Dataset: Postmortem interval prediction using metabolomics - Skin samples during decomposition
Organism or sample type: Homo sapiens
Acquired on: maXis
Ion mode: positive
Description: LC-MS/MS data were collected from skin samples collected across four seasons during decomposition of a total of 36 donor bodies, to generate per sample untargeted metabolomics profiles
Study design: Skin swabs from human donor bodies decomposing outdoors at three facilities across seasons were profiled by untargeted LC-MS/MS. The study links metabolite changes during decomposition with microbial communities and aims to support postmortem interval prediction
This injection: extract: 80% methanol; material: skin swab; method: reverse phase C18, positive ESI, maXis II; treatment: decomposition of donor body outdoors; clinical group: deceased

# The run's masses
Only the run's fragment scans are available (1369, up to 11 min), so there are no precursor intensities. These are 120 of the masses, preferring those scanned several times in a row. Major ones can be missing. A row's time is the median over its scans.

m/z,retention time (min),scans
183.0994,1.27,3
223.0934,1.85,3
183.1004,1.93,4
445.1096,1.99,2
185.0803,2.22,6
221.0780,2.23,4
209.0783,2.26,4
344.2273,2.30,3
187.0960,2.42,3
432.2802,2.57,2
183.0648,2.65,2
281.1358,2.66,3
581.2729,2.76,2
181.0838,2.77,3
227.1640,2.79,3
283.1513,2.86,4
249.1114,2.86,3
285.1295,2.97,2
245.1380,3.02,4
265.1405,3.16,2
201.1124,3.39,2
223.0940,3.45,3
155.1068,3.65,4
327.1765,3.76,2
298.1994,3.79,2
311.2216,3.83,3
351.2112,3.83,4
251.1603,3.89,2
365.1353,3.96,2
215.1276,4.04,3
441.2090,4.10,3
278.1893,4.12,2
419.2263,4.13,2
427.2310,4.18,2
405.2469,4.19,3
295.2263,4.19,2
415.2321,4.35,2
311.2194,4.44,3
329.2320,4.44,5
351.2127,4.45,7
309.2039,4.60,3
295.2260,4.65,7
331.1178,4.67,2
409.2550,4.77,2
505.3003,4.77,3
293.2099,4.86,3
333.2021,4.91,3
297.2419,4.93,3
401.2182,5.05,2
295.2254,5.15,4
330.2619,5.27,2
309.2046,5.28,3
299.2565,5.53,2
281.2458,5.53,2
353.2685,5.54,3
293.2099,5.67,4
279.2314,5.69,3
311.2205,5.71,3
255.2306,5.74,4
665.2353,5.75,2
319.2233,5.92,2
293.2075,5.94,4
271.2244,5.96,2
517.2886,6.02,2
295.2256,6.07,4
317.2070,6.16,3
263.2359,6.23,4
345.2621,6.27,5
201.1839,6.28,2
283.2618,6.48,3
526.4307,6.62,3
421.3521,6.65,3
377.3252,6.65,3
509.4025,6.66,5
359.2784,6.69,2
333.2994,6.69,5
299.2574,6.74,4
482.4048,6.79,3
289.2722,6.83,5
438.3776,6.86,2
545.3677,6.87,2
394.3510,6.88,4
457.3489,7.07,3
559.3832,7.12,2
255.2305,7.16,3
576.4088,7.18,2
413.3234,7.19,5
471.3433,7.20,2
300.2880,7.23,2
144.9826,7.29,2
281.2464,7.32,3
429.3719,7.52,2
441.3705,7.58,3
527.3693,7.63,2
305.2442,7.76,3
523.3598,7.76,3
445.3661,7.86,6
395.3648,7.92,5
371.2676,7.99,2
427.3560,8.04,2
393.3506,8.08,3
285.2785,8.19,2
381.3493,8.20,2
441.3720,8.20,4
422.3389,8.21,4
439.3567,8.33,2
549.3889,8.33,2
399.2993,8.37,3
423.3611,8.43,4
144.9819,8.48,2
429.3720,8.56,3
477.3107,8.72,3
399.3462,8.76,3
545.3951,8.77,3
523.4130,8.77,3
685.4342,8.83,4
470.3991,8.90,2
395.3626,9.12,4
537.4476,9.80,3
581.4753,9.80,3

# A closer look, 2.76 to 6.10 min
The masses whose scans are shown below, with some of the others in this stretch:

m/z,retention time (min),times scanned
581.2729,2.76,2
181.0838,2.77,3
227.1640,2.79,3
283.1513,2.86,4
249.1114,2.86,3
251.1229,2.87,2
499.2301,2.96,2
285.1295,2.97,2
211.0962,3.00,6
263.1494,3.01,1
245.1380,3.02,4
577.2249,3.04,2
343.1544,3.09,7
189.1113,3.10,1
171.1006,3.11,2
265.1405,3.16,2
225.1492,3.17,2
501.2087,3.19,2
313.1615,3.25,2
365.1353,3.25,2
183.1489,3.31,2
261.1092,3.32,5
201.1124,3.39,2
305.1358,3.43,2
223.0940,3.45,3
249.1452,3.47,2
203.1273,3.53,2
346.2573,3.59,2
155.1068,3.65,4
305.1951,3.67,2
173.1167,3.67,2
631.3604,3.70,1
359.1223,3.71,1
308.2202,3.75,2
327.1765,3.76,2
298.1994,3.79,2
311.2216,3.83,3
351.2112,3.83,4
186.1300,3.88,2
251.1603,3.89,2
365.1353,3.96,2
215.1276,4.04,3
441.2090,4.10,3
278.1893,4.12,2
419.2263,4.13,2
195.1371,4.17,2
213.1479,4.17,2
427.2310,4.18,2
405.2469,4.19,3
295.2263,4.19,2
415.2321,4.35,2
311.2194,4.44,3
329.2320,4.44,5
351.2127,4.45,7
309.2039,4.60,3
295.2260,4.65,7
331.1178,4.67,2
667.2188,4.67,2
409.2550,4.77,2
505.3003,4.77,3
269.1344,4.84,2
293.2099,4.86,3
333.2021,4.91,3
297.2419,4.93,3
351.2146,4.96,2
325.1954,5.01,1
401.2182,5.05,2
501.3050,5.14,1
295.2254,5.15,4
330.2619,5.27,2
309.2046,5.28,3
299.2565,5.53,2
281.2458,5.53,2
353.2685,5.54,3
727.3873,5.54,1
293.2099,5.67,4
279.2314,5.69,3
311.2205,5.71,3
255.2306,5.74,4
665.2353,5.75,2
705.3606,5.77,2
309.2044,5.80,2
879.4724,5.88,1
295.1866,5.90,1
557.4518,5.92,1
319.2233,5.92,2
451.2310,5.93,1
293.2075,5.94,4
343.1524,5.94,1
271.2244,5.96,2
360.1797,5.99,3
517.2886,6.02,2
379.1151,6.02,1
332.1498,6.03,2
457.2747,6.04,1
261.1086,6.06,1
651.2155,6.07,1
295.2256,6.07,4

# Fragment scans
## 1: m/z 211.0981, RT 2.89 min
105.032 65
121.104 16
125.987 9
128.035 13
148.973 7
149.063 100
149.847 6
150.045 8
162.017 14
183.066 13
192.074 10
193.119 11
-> Composition C11H15O4+; not identified further. This scan alone may not settle the call. Some main peaks are unassigned, so the spectrum may be mixed.

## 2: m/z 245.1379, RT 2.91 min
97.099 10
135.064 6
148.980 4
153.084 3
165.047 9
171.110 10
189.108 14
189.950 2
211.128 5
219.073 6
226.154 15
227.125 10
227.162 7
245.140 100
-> Tentative composition C12H21O5+. This scan alone may not settle the call.

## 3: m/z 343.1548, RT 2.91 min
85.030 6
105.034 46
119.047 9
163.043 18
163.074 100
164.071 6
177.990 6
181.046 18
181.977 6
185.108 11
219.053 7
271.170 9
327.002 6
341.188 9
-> Likely Di(propylene glycol) dibenzoate, CC(COCC(C)OC(=O)c1ccccc1)OC(=O)c1ccccc1 or a close isomer (C20H22O5, [M+H]+).
Fragment ions:
  m/z 271.170 C18H23O2+ (C2O3 lost)
  m/z 163.074 C10H11O2+ (C10H12O3 lost)
  m/z 105.034 C7H5O+
  m/z 85.030 C4H5O2+
Candidates for C20H22O5 [M+H]+, with the chance of each:
  Di(propylene glycol) dibenzoate, CC(COCC(C)OC(=O)c1ccccc1)OC(=O)c1ccccc1, p=43%
  3-(3-benzoyloxypropoxy)propyl benzoate, O=C(OCCCOCCCOC(=O)c1ccccc1)c1ccccc1, p=8%
  2-(2-benzoyloxypropoxy)propyl benzoate, CC(COC(=O)c1ccccc1)OCC(C)OC(=O)c1ccccc1, p=8%
  not listed, p=41%

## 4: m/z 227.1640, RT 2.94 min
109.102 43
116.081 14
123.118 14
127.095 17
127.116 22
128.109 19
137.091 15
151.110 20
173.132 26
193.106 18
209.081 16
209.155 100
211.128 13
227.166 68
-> Tentative composition C13H23O3+.
Fragment ions:
  m/z 227.166 C13H23O3+ (precursor)
  m/z 209.155 C13H21O2+ (H2O lost)
  m/z 173.132 C13H17+ (3 H2O lost)
  m/z 123.118 C9H15+ (C4H8O3 lost)
  m/z 109.102 C8H13+ (C5H10O3 lost)

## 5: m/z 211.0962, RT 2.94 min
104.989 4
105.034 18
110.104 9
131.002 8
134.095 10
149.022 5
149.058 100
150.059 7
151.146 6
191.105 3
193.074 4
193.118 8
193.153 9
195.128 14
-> Likely 2-(2-Hydroxyethoxy)ethyl benzoate, O=C(OCCOCCO)c1ccccc1 (C11H14O4, [M+H]+). This scan alone may not settle the call.
Fragment ions:
  m/z 149.058 C9H9O2+ (C2H6O2 lost)
  m/z 149.022 C8H5O3+
  m/z 105.034 C7H5O+ benzoyl
Candidates for C11H14O4 [M+H]+, with the chance of each:
  2-(2-Hydroxyethoxy)ethyl benzoate, O=C(OCCOCCO)c1ccccc1, p=77%
  not listed, p=23%

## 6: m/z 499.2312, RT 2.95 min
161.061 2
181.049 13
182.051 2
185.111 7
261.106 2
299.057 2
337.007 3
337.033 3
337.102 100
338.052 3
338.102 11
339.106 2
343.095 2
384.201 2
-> Tentative composition C26H36NaO8+. Another ion of the same compound would help confirm this.
Fragment ions:
  m/z 337.102 C18H18NaO5+ (C8H18O3 lost)

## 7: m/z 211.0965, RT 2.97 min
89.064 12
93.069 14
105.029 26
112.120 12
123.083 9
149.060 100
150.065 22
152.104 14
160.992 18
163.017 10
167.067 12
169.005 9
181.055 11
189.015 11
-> Composition C11H15O4+; not identified further. This scan alone may not settle the call.

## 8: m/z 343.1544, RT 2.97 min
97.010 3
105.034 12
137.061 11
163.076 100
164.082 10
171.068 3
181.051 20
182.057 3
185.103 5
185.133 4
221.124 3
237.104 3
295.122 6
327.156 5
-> Likely Di(propylene glycol) dibenzoate, CC(COCC(C)OC(=O)c1ccccc1)OC(=O)c1ccccc1 (C20H22O5, [M+H]+).
Fragment ions:
  m/z 185.133 C14H17+ (C6H6O5 lost)
  m/z 181.051 C9H9O4+ (C11H14O lost)
  m/z 163.076 C10H11O2+ (C10H12O3 lost)
  m/z 137.061 C8H9O2+
  m/z 105.034 C7H5O+ benzoyl
Candidates for C20H22O5 [M+H]+, with the chance of each:
  Di(propylene glycol) dibenzoate, CC(COCC(C)OC(=O)c1ccccc1)OC(=O)c1ccccc1, p=80%
  2-(2-benzoyloxypropoxy)propyl benzoate, CC(COC(=O)c1ccccc1)OCC(C)OC(=O)c1ccccc1, p=5%
  not listed, p=15%

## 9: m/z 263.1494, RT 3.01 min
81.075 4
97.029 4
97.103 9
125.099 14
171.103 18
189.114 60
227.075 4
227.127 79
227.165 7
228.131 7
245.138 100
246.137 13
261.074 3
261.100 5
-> Tentatively the lipid MG 9:1;O2 (C12H22O6, [M+H]+).
Fragment ions:
  m/z 245.138 C12H21O5+ (H2O lost)
  m/z 227.127 C12H19O4+ (2 H2O lost)
  m/z 189.114 C9H17O4+ (C3H6O2 lost)
  m/z 171.103 C9H15O3+ (C3H8O3 lost)

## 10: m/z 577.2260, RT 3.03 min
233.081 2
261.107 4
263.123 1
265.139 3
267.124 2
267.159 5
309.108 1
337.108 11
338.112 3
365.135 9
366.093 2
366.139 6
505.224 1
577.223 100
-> Ion C27H38NaO12+, likely [M+Na]+ of C27H38O12; structure open. Another ion of the same compound would help confirm this.
Fragment ions:
  m/z 577.223 C27H38NaO12+ (precursor)
  m/z 365.135 C20H22NaO5+
  m/z 309.108 C17H18NaO4+
  m/z 267.124 C14H19O5+
  m/z 265.139 C13H22NaO4+
  m/z 263.123 C13H20NaO4+
  m/z 261.107 C13H18NaO4+

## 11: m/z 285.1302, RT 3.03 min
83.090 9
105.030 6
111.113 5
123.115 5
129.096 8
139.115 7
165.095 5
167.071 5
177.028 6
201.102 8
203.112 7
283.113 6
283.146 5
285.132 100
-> Elutes with scan 9, and together they fit one molecule, C12H22O6, as [M+H]+ there and [M+Na]+ here. That would make the ion C12H22NaO6+.

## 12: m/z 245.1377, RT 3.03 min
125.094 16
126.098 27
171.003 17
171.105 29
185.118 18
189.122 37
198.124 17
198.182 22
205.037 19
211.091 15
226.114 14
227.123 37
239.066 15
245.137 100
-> Comes out with scan 9, and the two masses fit one molecule, C12H22O6, as [M+H]+ there and [M+H-H2O]+ here. That would make the ion C12H21O5+.

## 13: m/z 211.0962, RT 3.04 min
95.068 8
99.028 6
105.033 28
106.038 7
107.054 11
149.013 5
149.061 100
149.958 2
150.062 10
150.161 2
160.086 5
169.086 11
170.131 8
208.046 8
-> Likely 2-(2-Hydroxyethoxy)ethyl benzoate, O=C(OCCOCCO)c1ccccc1 (C11H14O4, [M+H]+). Class: Benzene and substituted derivatives. This scan alone may not settle the call.
Fragment ions:
  m/z 169.086 C9H13O3+ (C2H2O lost)
  m/z 149.061 C9H9O2+ (C2H6O2 lost)
  m/z 105.033 C7H5O+ benzoyl
Candidates for C11H14O4 [M+H]+, with the chance of each:
  2-(2-Hydroxyethoxy)ethyl benzoate, O=C(OCCOCCO)c1ccccc1, p=76%
  not listed, p=24%

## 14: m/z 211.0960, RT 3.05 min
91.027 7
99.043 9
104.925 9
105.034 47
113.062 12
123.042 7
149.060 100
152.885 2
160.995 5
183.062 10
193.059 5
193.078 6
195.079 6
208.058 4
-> Likely 2-(2-Hydroxyethoxy)ethyl benzoate, O=C(OCCOCCO)c1ccccc1 (C11H14O4, [M+H]+). This scan alone may not settle the call.
Fragment ions:
  m/z 149.060 C9H9O2+ (C2H6O2 lost)
  m/z 105.034 C7H5O+ benzoyl
  m/z 99.043 C5H7O2+ (C6H8O2 lost)
Candidates for C11H14O4 [M+H]+, with the chance of each:
  2-(2-Hydroxyethoxy)ethyl benzoate, O=C(OCCOCCO)c1ccccc1, p=77%
  not listed, p=23%

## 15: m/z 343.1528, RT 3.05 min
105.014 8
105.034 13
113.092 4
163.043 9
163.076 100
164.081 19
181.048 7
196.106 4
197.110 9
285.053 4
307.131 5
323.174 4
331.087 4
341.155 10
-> [M+H]+ of C20H22O5; best candidate, uncertain: Di(propylene glycol) dibenzoate, CC(COCC(C)OC(=O)c1ccccc1)OC(=O)c1ccccc1.
Fragment ions:
  m/z 307.131 C20H19O3+ (2 H2O lost)
  m/z 181.048 C9H9O4+ (C11H14O lost)
  m/z 163.076 C10H11O2+ (C10H12O3 lost)
  m/z 105.034 C7H5O+
Candidates for C20H22O5 [M+H]+, with the chance of each:
  Di(propylene glycol) dibenzoate, CC(COCC(C)OC(=O)c1ccccc1)OC(=O)c1ccccc1, p=68%
  2-(2-benzoyloxypropoxy)propyl benzoate, CC(COC(=O)c1ccccc1)OCC(C)OC(=O)c1ccccc1, p=4%
  not listed, p=28%

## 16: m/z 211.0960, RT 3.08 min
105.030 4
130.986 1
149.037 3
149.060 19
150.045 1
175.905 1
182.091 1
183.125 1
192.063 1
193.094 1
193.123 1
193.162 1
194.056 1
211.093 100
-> Ranked ion formulas (unconfirmed): C11H15O4+ 0.30. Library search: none.

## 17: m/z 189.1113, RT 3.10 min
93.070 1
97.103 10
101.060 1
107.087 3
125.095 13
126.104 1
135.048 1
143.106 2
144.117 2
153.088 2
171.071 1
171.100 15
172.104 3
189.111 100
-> [M+H]+ of C9H16O4; best candidate, uncertain: Azelaic acid, O=C(O)CCCCCCCC(=O)O. This scan alone may not settle the call.
Fragment ions:
  m/z 189.111 C9H17O4+ (precursor)
  m/z 171.100 C9H15O3+ (H2O lost)
  m/z 143.106 C8H15O2+ (CH2O2 lost)
  m/z 125.095 C8H13O+ (CH2O2 + H2O lost)
  m/z 107.087 C8H11+
  m/z 101.060 C5H9O2+ (C4H8O2 lost)
  m/z 93.070 C7H9+
Candidates for C9H16O4 [M+H]+, with the chance of each:
  Azelaic acid, O=C(O)CCCCCCCC(=O)O, p=64%
  not listed, p=36%

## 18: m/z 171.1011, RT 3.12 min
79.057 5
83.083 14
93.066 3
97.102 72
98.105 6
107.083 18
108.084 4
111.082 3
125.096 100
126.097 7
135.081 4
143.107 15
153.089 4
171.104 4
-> Elutes with scan 17, and together they fit one molecule, C9H16O4, as [M+H]+ there and [M+H-H2O]+ here. The ion is then C9H15O3+.
Fragment ions:
  m/z 143.107 C8H15O2+ (CO lost)
  m/z 125.096 C8H13O+ (CH2O2 lost)
  m/z 97.102 C7H13+ (C2H2O3 lost)

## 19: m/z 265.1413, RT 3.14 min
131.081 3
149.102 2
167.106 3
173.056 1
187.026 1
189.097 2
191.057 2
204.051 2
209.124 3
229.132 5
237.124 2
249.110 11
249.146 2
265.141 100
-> Tentative composition C15H21O4+. This scan alone may not settle the call.

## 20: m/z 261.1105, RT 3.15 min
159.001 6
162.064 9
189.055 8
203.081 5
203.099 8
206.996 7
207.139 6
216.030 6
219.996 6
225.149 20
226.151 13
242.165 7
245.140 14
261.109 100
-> Tentative composition C13H18NaO4+. Another ion of the same compound would help confirm this.

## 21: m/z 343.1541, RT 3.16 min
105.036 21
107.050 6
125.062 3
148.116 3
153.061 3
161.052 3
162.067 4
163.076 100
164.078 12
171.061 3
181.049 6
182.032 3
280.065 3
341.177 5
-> [M+H]+ of C20H22O5; best candidate, uncertain: Di(propylene glycol) dibenzoate, CC(COCC(C)OC(=O)c1ccccc1)OC(=O)c1ccccc1. This scan alone may not settle the call.
Fragment ions:
  m/z 181.049 C9H9O4+ (C11H14O lost)
  m/z 163.076 C10H11O2+ (C10H12O3 lost)
  m/z 107.050 C7H7O+
Candidates for C20H22O5 [M+H]+, with the chance of each:
  Di(propylene glycol) dibenzoate, CC(COCC(C)OC(=O)c1ccccc1)OC(=O)c1ccccc1, p=50%
  2-(2-benzoyloxypropoxy)propyl benzoate, CC(COC(=O)c1ccccc1)OCC(C)OC(=O)c1ccccc1, p=4%
  not listed, p=46%

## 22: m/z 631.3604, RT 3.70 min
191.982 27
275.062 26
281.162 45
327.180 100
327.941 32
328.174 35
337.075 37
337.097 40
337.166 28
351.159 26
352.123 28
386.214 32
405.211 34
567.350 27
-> Ion C30H56NaO12+, likely [2M+Na]+ of C15H28O6; structure open. Another ion of the same compound would help confirm this.
Fragment ions:
  m/z 567.350 C29H52NaO9+ (CH2O2 + H2O lost)
  m/z 351.159 C13H28NaO9+
  m/z 337.166 C18H25O6+
  m/z 281.162 C12H25O7+
  m/z 275.062 C7H15O11+

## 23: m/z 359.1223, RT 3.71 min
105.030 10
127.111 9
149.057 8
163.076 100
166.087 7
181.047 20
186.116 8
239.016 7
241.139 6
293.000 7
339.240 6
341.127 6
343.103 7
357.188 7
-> Ranked ion formulas (unconfirmed): C18H19N2O6+ 0.42. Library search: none.

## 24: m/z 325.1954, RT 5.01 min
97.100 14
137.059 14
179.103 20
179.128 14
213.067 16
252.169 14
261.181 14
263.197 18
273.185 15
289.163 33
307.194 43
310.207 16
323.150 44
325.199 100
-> Mass differences fit CH2O2 + H2O to 261.181. Small ions: 97.100 C7H13+. No formula scored well. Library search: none.

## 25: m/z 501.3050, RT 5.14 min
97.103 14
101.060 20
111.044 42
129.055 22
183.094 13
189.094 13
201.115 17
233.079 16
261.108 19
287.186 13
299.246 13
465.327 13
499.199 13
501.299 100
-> Mass differences fit HCl to 465.327. Small ions: 97.103 C7H13+. No formula scored well. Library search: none.

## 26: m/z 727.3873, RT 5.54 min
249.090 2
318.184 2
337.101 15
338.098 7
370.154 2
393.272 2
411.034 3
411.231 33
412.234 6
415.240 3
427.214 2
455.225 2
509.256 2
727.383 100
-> No formula scored well. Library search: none.

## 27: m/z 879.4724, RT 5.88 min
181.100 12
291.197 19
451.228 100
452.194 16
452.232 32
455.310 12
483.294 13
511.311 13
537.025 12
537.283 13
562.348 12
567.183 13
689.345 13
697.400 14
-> Tentative composition C44H72NaO16+.
Fragment ions:
  m/z 455.310 C27H44NaO4+
  m/z 291.197 C18H27O3+

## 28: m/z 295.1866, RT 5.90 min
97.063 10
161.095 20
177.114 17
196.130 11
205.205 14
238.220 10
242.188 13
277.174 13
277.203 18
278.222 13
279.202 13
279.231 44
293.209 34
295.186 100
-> No formula scored well. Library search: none.

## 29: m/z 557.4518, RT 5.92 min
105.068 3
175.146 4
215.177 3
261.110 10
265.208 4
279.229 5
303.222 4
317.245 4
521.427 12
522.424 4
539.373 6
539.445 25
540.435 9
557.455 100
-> Tentative composition C36H61O4+. This scan alone may not settle the call.

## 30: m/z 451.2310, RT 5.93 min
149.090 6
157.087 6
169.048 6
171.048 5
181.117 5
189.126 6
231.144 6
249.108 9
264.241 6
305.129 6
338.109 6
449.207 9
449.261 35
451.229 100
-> Tentative composition C22H36NaO8+. Another ion of the same compound would help confirm this.

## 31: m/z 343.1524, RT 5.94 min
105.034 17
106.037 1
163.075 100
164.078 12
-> [M+H]+ of C20H22O5; best candidate, uncertain: Di(propylene glycol) dibenzoate, CC(COCC(C)OC(=O)c1ccccc1)OC(=O)c1ccccc1.
Fragment ions:
  m/z 163.075 C10H11O2+ (C10H12O3 lost)
  m/z 105.034 C7H5O+
Candidates for C20H22O5 [M+H]+, with the chance of each:
  Di(propylene glycol) dibenzoate, CC(COCC(C)OC(=O)c1ccccc1)OC(=O)c1ccccc1, p=61%
  2-(2-benzoyloxypropoxy)propyl benzoate, CC(COC(=O)c1ccccc1)OCC(C)OC(=O)c1ccccc1, p=11%
  3-(3-benzoyloxypropoxy)propyl benzoate, O=C(OCCCOCCCOC(=O)c1ccccc1)c1ccccc1, p=10%
  2-(1-benzoyloxypropan-2-yloxy)propyl benzoate, CC(COC(=O)c1ccccc1)OC(C)COC(=O)c1ccccc1, p=9%
  not listed, p=9%

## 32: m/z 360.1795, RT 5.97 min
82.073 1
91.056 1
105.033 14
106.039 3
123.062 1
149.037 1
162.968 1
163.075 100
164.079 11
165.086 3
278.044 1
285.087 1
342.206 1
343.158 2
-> [M+NH4]+ of C20H22O5; best candidate, uncertain: Di(propylene glycol) dibenzoate, CC(COCC(C)OC(=O)c1ccccc1)OC(=O)c1ccccc1.
Fragment ions:
  m/z 163.075 C10H11O2+ (C10H15NO3 lost)
  m/z 105.033 C7H5O+
Candidates for C20H22O5 [M+NH4]+, with the chance of each:
  Di(propylene glycol) dibenzoate, CC(COCC(C)OC(=O)c1ccccc1)OC(=O)c1ccccc1, p=62%
  2-(2-benzoyloxypropoxy)propyl benzoate, CC(COC(=O)c1ccccc1)OCC(C)OC(=O)c1ccccc1, p=14%
  2-(1-benzoyloxypropan-2-yloxy)propyl benzoate, CC(COC(=O)c1ccccc1)OC(C)COC(=O)c1ccccc1, p=6%
  3-(3-benzoyloxypropoxy)propyl benzoate, O=C(OCCCOCCCOC(=O)c1ccccc1)c1ccccc1, p=4%
  not listed, p=14%

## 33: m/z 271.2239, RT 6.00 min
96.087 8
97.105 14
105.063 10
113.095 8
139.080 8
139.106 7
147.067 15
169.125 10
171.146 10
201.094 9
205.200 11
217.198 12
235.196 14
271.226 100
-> Tentative composition C16H31O3+. This scan alone may not settle the call.

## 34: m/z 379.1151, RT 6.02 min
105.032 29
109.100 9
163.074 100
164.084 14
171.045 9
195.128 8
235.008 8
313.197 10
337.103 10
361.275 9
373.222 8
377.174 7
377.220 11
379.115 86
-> Ion C20H20NaO6+, likely [M+Na]+ of C20H20O6; structure open. This scan alone may not settle the call.
Fragment ions:
  m/z 379.115 C20H20NaO6+ (precursor)
  m/z 337.103 C18H18NaO5+ (C2H2O lost)
  m/z 171.045 C11H7O2+
  m/z 105.032 C5H6NaO+

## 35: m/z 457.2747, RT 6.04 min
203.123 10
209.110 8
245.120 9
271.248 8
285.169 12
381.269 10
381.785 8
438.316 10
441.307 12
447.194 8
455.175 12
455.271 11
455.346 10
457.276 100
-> Tentative composition C22H42NaO8+. Another ion of the same compound would help confirm this.

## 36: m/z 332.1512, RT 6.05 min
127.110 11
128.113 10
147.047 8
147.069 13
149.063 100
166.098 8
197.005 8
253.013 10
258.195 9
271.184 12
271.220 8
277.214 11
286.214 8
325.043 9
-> Composition C18H22NO5+; not identified further. This scan alone may not settle the call. Some main peaks are unassigned, so the spectrum may be mixed.

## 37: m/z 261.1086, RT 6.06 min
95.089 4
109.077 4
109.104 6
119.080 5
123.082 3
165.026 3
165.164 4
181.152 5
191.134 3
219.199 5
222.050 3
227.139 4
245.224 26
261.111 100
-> Composition C13H18NaO4+; not identified further. Another ion of the same compound would help confirm this.

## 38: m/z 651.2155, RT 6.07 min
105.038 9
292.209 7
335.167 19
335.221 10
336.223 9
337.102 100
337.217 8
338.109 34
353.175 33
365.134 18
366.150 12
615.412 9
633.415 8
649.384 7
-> Composition C36H36NaO10+; not identified further. This scan alone may not settle the call.

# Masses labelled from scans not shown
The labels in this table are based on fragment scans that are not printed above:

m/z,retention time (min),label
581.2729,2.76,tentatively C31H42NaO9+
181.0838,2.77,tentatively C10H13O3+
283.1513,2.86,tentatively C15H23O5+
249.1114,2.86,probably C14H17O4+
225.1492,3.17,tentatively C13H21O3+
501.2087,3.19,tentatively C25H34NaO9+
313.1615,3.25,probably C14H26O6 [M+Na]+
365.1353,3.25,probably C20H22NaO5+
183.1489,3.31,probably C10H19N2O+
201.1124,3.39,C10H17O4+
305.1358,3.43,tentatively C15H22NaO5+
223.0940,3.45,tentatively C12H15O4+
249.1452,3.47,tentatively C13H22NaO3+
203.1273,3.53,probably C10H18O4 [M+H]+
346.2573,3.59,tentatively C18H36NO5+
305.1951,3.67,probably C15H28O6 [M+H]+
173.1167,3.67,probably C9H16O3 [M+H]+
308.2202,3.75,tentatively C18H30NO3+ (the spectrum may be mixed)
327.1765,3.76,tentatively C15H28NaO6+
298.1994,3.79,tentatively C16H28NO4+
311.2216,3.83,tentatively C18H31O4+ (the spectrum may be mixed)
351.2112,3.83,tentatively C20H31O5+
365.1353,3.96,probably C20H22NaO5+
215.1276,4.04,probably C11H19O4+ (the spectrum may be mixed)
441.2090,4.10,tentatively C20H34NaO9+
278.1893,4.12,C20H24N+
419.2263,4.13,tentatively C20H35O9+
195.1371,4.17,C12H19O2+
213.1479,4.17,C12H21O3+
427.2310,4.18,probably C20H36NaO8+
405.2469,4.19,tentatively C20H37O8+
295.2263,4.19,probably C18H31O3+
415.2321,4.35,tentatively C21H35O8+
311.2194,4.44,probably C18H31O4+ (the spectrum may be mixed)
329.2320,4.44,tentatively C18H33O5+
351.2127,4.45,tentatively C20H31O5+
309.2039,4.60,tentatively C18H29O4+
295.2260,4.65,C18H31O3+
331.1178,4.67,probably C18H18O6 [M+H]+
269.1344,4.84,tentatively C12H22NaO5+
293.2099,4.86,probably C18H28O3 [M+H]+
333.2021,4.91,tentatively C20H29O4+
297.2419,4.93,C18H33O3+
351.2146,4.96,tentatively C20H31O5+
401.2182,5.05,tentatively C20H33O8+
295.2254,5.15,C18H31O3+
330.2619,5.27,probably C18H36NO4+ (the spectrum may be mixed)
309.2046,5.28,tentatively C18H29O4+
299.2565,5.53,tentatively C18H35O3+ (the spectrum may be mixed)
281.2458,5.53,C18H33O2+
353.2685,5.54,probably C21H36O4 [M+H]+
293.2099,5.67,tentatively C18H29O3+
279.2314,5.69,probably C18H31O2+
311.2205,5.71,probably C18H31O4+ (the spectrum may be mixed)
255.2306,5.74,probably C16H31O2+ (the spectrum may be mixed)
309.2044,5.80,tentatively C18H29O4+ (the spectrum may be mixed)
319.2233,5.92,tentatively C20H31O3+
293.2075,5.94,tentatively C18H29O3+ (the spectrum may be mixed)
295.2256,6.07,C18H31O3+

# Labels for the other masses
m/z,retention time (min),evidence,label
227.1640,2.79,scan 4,tentatively C13H23O3+
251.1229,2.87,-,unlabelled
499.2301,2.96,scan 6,tentatively C26H36NaO8+
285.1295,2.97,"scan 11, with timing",probably [M+Na]+ of the molecule that gives 263.1494 (tentatively MG 9:1;O2)
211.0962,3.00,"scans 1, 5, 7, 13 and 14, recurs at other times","likely 2-(2-Hydroxyethoxy)ethyl benzoate, C11H14O4 [M+H]+, usually a lab contaminant (perhaps background, or a peak's tail)"
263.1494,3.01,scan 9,"tentatively MG 9:1;O2, C12H22O6 [M+H]+"
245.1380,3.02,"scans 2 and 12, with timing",probably [M+H-H2O]+ of the molecule that gives 263.1494 (tentatively MG 9:1;O2)
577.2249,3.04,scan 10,probably C27H38O12 [M+Na]+
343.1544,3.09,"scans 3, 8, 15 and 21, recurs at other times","likely Di(propylene glycol) dibenzoate or an isomer, C20H22O5 [M+H]+, usually a lab contaminant (perhaps background, or a peak's tail)"
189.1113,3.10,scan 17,"tentatively Azelaic acid, C9H16O4 [M+H]+"
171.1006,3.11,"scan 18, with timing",probably [M+H-H2O]+ of the molecule that gives 189.1113 (tentatively Azelaic acid)
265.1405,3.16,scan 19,tentatively C15H21O4+
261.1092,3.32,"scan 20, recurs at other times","tentatively C13H18NaO4+ (perhaps background, or a peak's tail)"
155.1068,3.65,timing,probably [M+H-H2O]+ of the molecule that gives 173.1167 (C9H16O3)
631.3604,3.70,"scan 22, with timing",probably [2M+Na]+ of the molecule that gives 305.1951 (C15H28O6)
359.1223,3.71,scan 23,unlabelled
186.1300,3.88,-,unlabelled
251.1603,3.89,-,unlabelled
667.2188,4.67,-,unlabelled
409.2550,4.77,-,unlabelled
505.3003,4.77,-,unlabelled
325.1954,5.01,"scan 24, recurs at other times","unlabelled (perhaps background, or a peak's tail)"
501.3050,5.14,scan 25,unlabelled
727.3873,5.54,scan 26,unlabelled
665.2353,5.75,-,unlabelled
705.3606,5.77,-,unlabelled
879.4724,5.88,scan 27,tentatively C44H72NaO16+
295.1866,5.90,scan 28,unlabelled
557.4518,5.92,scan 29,tentatively C36H61O4+
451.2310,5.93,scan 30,tentatively C22H36NaO8+
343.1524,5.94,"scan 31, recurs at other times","tentatively Di(propylene glycol) dibenzoate, C20H22O5 [M+H]+, usually a lab contaminant (perhaps background, or a peak's tail)"
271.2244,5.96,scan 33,tentatively C16H31O3+
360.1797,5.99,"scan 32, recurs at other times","tentatively Di(propylene glycol) dibenzoate, C20H22O5 [M+NH4]+, usually a lab contaminant (perhaps background, or a peak's tail)"
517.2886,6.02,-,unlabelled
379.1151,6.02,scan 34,probably C20H20O6 [M+Na]+
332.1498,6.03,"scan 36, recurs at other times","probably C18H22NO5+ (the spectrum may be mixed) (perhaps background, or a peak's tail)"
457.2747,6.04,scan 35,tentatively C22H42NaO8+
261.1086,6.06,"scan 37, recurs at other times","probably C13H18NaO4+ (perhaps background, or a peak's tail)"
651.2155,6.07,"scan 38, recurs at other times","probably C36H36NaO10+ (perhaps background, or a peak's tail)"

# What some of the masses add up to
- At 3.01 min, 3 masses probably come from one molecule, tentatively MG 9:1;O2 (C12H22O6): 263.1494 [M+H]+, 285.1295 [M+Na]+ and 245.1380 [M+H-H2O]+.
- At 3.10 min, 2 masses probably come from one molecule, tentatively Azelaic acid (C9H16O4): 189.1113 [M+H]+ and 171.1006 [M+H-H2O]+.
- At 3.67 min, 2 masses probably come from one molecule, C15H28O6: 305.1951 [M+H]+ and 631.3604 [2M+Na]+.
- At 3.67 min, 2 masses probably come from one molecule, C9H16O3: 173.1167 [M+H]+ and 155.1068 [M+H-H2O]+.